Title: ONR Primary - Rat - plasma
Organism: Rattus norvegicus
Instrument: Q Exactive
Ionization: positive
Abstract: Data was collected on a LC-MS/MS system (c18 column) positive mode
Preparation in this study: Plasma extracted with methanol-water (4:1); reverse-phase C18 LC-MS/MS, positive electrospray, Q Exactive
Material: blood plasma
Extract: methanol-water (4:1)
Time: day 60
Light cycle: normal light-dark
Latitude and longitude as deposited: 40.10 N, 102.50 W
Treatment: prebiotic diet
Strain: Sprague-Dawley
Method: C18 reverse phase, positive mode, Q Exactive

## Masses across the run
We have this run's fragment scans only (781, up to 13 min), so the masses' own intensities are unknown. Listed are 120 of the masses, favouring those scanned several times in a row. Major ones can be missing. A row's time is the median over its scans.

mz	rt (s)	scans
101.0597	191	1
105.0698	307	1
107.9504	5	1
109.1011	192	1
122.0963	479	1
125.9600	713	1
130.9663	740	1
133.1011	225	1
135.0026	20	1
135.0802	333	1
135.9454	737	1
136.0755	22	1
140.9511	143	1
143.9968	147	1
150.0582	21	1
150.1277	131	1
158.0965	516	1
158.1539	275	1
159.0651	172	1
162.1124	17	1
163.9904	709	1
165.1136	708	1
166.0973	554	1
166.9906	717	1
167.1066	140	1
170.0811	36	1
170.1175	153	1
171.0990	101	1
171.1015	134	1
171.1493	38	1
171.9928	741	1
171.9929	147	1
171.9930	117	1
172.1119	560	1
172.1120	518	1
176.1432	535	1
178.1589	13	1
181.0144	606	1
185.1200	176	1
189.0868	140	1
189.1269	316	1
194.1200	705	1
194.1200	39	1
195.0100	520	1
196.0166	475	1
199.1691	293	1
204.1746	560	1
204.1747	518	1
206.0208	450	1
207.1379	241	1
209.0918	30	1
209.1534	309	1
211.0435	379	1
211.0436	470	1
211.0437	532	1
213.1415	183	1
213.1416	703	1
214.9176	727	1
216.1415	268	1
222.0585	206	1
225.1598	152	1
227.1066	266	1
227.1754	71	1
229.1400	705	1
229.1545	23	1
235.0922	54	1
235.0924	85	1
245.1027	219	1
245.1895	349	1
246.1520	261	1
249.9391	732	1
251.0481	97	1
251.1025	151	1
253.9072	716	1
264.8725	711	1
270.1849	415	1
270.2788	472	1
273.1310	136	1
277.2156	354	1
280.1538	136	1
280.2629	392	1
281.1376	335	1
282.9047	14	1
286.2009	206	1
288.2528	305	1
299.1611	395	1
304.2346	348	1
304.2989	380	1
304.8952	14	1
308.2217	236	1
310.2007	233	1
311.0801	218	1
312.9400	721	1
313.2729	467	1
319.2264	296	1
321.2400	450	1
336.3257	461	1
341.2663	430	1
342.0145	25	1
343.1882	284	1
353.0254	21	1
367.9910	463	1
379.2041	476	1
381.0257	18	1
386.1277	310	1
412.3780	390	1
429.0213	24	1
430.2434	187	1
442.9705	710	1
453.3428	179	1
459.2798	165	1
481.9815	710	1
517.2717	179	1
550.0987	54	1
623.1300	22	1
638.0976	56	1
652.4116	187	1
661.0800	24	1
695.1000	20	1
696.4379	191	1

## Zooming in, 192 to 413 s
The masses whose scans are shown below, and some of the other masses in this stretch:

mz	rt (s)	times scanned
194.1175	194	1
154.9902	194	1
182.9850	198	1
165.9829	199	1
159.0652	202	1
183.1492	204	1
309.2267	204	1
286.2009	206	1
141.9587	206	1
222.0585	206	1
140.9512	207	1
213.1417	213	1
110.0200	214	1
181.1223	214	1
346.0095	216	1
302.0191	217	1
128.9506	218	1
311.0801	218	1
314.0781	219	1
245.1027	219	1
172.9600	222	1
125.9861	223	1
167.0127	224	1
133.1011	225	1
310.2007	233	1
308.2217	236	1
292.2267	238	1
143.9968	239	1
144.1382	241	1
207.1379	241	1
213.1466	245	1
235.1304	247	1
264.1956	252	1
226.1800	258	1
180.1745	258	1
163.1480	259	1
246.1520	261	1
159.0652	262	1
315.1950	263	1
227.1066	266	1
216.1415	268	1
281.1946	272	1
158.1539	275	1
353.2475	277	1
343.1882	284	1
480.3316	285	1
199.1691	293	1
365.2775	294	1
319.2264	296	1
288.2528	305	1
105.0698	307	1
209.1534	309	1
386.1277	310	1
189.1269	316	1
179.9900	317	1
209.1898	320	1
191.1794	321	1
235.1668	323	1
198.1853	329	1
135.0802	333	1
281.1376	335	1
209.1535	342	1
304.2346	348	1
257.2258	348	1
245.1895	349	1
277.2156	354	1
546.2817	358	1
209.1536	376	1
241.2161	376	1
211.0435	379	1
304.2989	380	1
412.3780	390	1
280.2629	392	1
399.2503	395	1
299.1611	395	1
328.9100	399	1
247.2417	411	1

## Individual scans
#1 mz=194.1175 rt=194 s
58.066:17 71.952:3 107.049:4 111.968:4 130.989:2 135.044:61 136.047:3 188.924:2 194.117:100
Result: [M]+ of C11H16NO2; a weak lead is (4-carboxyphenyl)methyl-trimethylazanium, C[N+](C)(C)Cc1ccc(C(=O)O)cc1 or something close to it. Estimated probability 0.52.
Structure candidates for C11H16NO2 [M]+, most likely first:
(4-carboxyphenyl)methyl-trimethylazanium, C[N+](C)(C)Cc1ccc(C(=O)O)cc1: 0.41
(3-carboxyphenyl)methyl-trimethylazanium, C[N+](C)(C)Cc1cccc(C(=O)O)c1: 0.06
none of these: 0.53
Fragment ions:
194.117 C11H16NO2+ (precursor)
135.044 C8H7O2+ (loss of C3H9N)
107.049 C7H7O+ (loss of C4H9NO)
58.066 C3H8N+ (loss of C8H8O2)

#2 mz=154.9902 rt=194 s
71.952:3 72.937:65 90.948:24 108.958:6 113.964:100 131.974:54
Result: Likely inorganic or metal-containing ion. Estimated probability 0.80.

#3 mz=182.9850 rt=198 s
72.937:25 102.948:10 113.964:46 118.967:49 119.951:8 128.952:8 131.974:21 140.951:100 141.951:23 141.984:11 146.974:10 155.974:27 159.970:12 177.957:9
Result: Likely inorganic or metal-containing ion. Estimated probability 0.80.

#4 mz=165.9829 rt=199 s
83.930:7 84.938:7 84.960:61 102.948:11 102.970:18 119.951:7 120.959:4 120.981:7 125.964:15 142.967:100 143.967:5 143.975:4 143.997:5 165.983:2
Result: Likely inorganic or metal-containing ion. Estimated probability 0.80.

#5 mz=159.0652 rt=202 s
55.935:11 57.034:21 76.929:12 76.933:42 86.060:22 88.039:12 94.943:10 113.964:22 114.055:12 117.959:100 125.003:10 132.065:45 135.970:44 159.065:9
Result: Tentative composition C7H11O4+. A better scan would help confirm this. Some main peaks are unassigned, so the spectrum may be mixed.

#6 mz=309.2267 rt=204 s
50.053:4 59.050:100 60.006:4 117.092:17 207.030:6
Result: [M+H]+ of C15H32O6; best candidate, uncertain: PPG (5), CC(O)COC(C)COC(C)COC(C)COC(C)CO. Estimated probability 0.69. Likely class: Organooxygen compounds.
Structure candidates for C15H32O6 [M+H]+, most likely first:
PPG (5), CC(O)COC(C)COC(C)COC(C)COC(C)CO: 0.69
CC(O)COC(C)COCC(C)OCC(C)OCC(C)O: 0.12
CC(O)COCC(C)OC(C)COCC(C)OC(C)CO: 0.06
none of these: 0.13
Fragment ions:
117.092 C6H13O2+ (loss of C9H20O4)
59.050 C3H7O+

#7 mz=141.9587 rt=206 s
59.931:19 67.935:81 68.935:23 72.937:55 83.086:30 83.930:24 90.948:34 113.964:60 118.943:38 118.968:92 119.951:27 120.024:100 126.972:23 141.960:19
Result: Likely inorganic or metal-containing ion. Estimated probability 0.80.

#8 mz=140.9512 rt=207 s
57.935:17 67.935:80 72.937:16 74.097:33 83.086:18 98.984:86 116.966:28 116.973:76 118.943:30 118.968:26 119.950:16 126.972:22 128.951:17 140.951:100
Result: Likely inorganic or metal-containing ion. Estimated probability 0.80.

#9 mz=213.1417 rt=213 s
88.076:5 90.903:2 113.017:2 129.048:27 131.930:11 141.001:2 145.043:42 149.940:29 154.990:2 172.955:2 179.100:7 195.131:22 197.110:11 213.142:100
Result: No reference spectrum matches. No formula scored well. Precursor loses H2O to 195.131.

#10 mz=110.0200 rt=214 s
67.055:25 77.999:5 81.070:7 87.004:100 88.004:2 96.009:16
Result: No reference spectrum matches. No formula scored well.

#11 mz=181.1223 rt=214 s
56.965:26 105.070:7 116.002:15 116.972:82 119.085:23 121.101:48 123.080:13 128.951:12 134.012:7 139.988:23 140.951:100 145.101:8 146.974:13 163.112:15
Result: Tentative composition C11H17O2+. A better scan would help confirm this. Some main peaks are unassigned, so the spectrum may be mixed.

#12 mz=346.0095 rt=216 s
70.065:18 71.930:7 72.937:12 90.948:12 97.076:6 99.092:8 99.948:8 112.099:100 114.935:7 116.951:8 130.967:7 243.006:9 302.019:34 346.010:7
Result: Reads as iron adduct ion (FeC10H14N2O8+). Estimated probability 0.67.

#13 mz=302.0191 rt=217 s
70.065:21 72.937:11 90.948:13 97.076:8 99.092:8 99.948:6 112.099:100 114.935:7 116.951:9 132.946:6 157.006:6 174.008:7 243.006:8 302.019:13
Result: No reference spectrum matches. No formula scored well.

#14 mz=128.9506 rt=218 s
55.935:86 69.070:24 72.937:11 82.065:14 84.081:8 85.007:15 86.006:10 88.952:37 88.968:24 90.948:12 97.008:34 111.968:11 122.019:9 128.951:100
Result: Reads as iron adduct ion (FeC2H3NO2+). Estimated probability 0.97.

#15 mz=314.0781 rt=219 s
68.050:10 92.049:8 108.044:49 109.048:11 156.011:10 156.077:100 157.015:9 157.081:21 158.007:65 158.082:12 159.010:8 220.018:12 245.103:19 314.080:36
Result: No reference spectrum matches. No formula scored well.

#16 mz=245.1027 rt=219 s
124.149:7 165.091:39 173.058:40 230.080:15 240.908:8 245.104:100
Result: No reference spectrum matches. Formula candidates: C12H13N4O2+, score 0.56. If right, neutral C12H12N4O2, [M+H]+.

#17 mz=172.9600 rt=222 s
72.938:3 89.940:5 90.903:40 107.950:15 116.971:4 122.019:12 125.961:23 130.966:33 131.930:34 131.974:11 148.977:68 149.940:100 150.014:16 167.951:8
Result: Likely inorganic or metal-containing ion. Estimated probability 0.80.

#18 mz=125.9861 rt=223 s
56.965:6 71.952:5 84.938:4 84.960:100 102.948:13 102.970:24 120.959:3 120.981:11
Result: Likely inorganic or metal-containing ion. Estimated probability 0.80.

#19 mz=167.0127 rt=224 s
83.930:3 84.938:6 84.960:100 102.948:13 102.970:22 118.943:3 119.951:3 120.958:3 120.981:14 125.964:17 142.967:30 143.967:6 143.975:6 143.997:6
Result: Likely inorganic or metal-containing ion. Estimated probability 0.80.

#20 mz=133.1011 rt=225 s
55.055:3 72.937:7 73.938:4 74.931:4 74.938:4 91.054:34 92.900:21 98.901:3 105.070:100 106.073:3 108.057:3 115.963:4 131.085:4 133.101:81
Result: C10H13+; most likely C10H14O as [M+H-H2O]+. No structure assigned. A better scan would help confirm this. Estimated probability 0.74.
Structure candidates for C10H14O [M+H-H2O]+, most likely first:
Perillaldehyde, C=C(C)C1CC=C(C=O)CC1: 0.07
p-Cymen-8-ol, Cc1ccc(C(C)(C)O)cc1: 0.04
none of these: 0.89
Fragment ions:
133.101 C10H13+ (precursor)
105.070 C8H9+ (loss of C2H4)
91.054 C7H7+ (loss of C3H6)

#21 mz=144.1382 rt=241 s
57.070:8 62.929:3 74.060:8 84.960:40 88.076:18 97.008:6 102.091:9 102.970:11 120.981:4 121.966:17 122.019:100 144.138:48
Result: C8H18NO+; most likely C8H17NO as [M+H]+. No structure assigned. Some main peaks are unassigned, so the spectrum may be mixed.

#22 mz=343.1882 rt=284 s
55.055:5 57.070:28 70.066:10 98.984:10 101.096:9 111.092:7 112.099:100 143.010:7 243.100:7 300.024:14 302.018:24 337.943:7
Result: Composition C14H32O7P+; not identified further. A better scan would help confirm this. Some main peaks are unassigned, so the spectrum may be mixed.

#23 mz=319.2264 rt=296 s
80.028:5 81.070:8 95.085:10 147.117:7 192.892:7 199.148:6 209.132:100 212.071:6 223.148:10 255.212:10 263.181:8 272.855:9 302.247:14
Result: Tentative composition C20H31O3+. This spectrum alone may not be enough to confirm it.

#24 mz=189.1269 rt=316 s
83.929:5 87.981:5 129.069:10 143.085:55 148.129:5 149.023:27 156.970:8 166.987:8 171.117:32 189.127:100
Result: Composition C13H17O+; not identified further. A better scan would help confirm this. Estimated probability 0.98.
Fragment ions:
189.127 C13H17O+ (precursor)
171.117 C13H15+ (loss of H2O)
143.085 C11H11+ (loss of C2H6O)
129.069 C10H9+ (loss of C3H8O)

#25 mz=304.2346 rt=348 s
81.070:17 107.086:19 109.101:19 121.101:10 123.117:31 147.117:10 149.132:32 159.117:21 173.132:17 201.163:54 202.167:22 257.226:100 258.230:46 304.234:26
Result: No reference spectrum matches. No formula scored well.

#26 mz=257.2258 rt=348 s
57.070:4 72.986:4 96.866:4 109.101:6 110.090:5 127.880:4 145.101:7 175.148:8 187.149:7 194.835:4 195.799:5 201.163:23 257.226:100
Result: Tentative composition C19H29+. Estimated probability 0.83.
Fragment ions:
257.226 C19H29+ (precursor)
201.163 C15H21+ (loss of C4H8)
187.149 C14H19+ (loss of C5H10)
175.148 C13H19+ (loss of C6H10)
145.101 C11H13+ (loss of C8H16)
109.101 C8H13+ (loss of C11H16)
57.070 C4H9+

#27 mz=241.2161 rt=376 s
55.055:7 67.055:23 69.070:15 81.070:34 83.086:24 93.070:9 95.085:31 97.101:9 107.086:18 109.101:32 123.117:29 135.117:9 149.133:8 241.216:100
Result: C15H29O2+; most likely C15H28O2 as [M+H]+. No structure assigned. Estimated probability 0.86.
Fragment ions:
241.216 C15H29O2+ (precursor)
123.117 C9H15+ (loss of C6H14O2)
109.101 C8H13+ (loss of C7H16O2)
107.086 C8H11+
97.101 C7H13+ (loss of C8H16O2)
95.085 C7H11+ (loss of C8H18O2)
93.070 C7H9+
83.086 C6H11+ (loss of C9H18O2)
81.070 C6H9+ (loss of C9H20O2)
69.070 C5H9+ (loss of C10H20O2)
67.055 C5H7+ (loss of C10H22O2)
55.055 C4H7+ (loss of C11H22O2)

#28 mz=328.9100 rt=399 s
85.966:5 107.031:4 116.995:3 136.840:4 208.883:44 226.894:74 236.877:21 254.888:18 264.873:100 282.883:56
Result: Likely inorganic or metal-containing ion. Estimated probability 0.80.

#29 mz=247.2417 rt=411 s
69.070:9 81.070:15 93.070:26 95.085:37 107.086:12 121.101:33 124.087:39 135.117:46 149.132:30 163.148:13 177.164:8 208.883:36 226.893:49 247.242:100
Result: Composition C18H31+; not identified further. A better scan would help confirm this. Estimated probability 0.91.
Fragment ions:
247.242 C18H31+ (precursor)
177.164 C13H21+ (loss of C5H10)
163.148 C12H19+ (loss of C6H12)
149.132 C11H17+ (loss of C7H14)
135.117 C10H15+ (loss of C8H16)
121.101 C9H13+ (loss of C9H18)
107.086 C8H11+ (loss of C10H20)
95.085 C7H11+ (loss of C11H20)
93.070 C7H9+ (loss of C11H22)
81.070 C6H9+ (loss of C12H22)
69.070 C5H9+ (loss of C13H22)

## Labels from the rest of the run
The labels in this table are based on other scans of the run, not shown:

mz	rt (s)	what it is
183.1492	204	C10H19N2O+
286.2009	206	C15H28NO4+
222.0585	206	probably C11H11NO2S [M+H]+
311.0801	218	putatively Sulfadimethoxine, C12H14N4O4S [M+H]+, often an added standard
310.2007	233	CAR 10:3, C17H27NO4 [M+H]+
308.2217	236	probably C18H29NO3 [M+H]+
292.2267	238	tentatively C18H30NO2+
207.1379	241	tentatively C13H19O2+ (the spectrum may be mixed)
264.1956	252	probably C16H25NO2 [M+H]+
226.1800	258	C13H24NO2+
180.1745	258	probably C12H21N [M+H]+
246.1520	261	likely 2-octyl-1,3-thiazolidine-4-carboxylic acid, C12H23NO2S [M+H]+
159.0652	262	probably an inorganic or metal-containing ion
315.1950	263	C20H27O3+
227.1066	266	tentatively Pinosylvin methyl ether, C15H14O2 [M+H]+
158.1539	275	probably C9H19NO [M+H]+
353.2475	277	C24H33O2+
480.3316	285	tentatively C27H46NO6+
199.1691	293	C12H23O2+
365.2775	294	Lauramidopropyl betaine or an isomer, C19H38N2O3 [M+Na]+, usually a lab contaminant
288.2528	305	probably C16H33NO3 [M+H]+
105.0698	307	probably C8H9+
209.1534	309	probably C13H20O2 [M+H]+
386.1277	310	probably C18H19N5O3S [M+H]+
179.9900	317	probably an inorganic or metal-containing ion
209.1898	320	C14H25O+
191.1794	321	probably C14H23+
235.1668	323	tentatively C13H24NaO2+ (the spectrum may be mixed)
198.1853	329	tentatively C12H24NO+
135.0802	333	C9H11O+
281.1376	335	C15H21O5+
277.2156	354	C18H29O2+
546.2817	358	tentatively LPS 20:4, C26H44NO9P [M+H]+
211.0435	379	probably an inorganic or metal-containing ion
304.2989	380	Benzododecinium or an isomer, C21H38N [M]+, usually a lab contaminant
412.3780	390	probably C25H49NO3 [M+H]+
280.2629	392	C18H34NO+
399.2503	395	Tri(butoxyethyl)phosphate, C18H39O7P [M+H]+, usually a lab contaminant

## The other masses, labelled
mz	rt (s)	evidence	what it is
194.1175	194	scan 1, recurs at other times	tentatively (4-carboxyphenyl)methyl-trimethylazanium or an isomer, C11H16NO2 [M]+, usually a lab contaminant (perhaps background, or a peak's tail)
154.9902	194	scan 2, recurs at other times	probably an inorganic or metal-containing ion (perhaps background, or a peak's tail)
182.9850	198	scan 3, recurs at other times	probably an inorganic or metal-containing ion (perhaps background, or a peak's tail)
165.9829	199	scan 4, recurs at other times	probably an inorganic or metal-containing ion (perhaps background, or a peak's tail)
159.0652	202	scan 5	tentatively C7H11O4+ (the spectrum may be mixed)
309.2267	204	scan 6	tentatively PPG (5), C15H32O6 [M+H]+, usually a lab contaminant
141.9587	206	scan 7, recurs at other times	probably an inorganic or metal-containing ion (perhaps background, or a peak's tail)
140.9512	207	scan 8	probably an inorganic or metal-containing ion
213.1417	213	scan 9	unassigned
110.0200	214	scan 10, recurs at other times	unassigned (perhaps background, or a peak's tail)
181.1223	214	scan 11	tentatively C11H17O2+ (the spectrum may be mixed)
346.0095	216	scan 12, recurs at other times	probably an iron adduct ion (perhaps background, or a peak's tail)
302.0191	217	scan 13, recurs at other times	unassigned (perhaps background, or a peak's tail)
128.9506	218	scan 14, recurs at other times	probably an iron adduct ion (perhaps background, or a peak's tail)
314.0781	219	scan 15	unassigned
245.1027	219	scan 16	unassigned
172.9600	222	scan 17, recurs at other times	probably an inorganic or metal-containing ion (perhaps background, or a peak's tail)
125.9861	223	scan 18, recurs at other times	probably an inorganic or metal-containing ion (perhaps background, or a peak's tail)
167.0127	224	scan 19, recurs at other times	probably an inorganic or metal-containing ion (perhaps background, or a peak's tail)
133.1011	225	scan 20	probably C10H14O [M+H-H2O]+
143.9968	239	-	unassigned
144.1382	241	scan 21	probably C8H17NO [M+H]+ (the spectrum may be mixed)
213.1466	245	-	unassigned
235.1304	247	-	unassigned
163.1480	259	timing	probably [M+H-NH3]+ of the molecule that gives 180.1745 (C12H21N)
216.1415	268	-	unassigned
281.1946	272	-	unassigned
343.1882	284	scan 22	probably C14H32O7P+ (the spectrum may be mixed)
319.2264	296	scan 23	tentatively C20H31O3+
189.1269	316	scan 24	probably C13H17O+
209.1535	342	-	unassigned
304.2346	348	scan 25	unassigned
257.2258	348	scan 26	tentatively C19H29+
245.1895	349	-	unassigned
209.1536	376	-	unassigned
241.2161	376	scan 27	probably C15H28O2 [M+H]+
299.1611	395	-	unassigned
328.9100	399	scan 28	probably an inorganic or metal-containing ion
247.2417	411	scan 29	probably C18H31+

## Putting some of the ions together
- At 258 s, 2 masses probably come from one molecule, C12H21N: 180.1745 [M+H]+ and 163.1480 [M+H-NH3]+.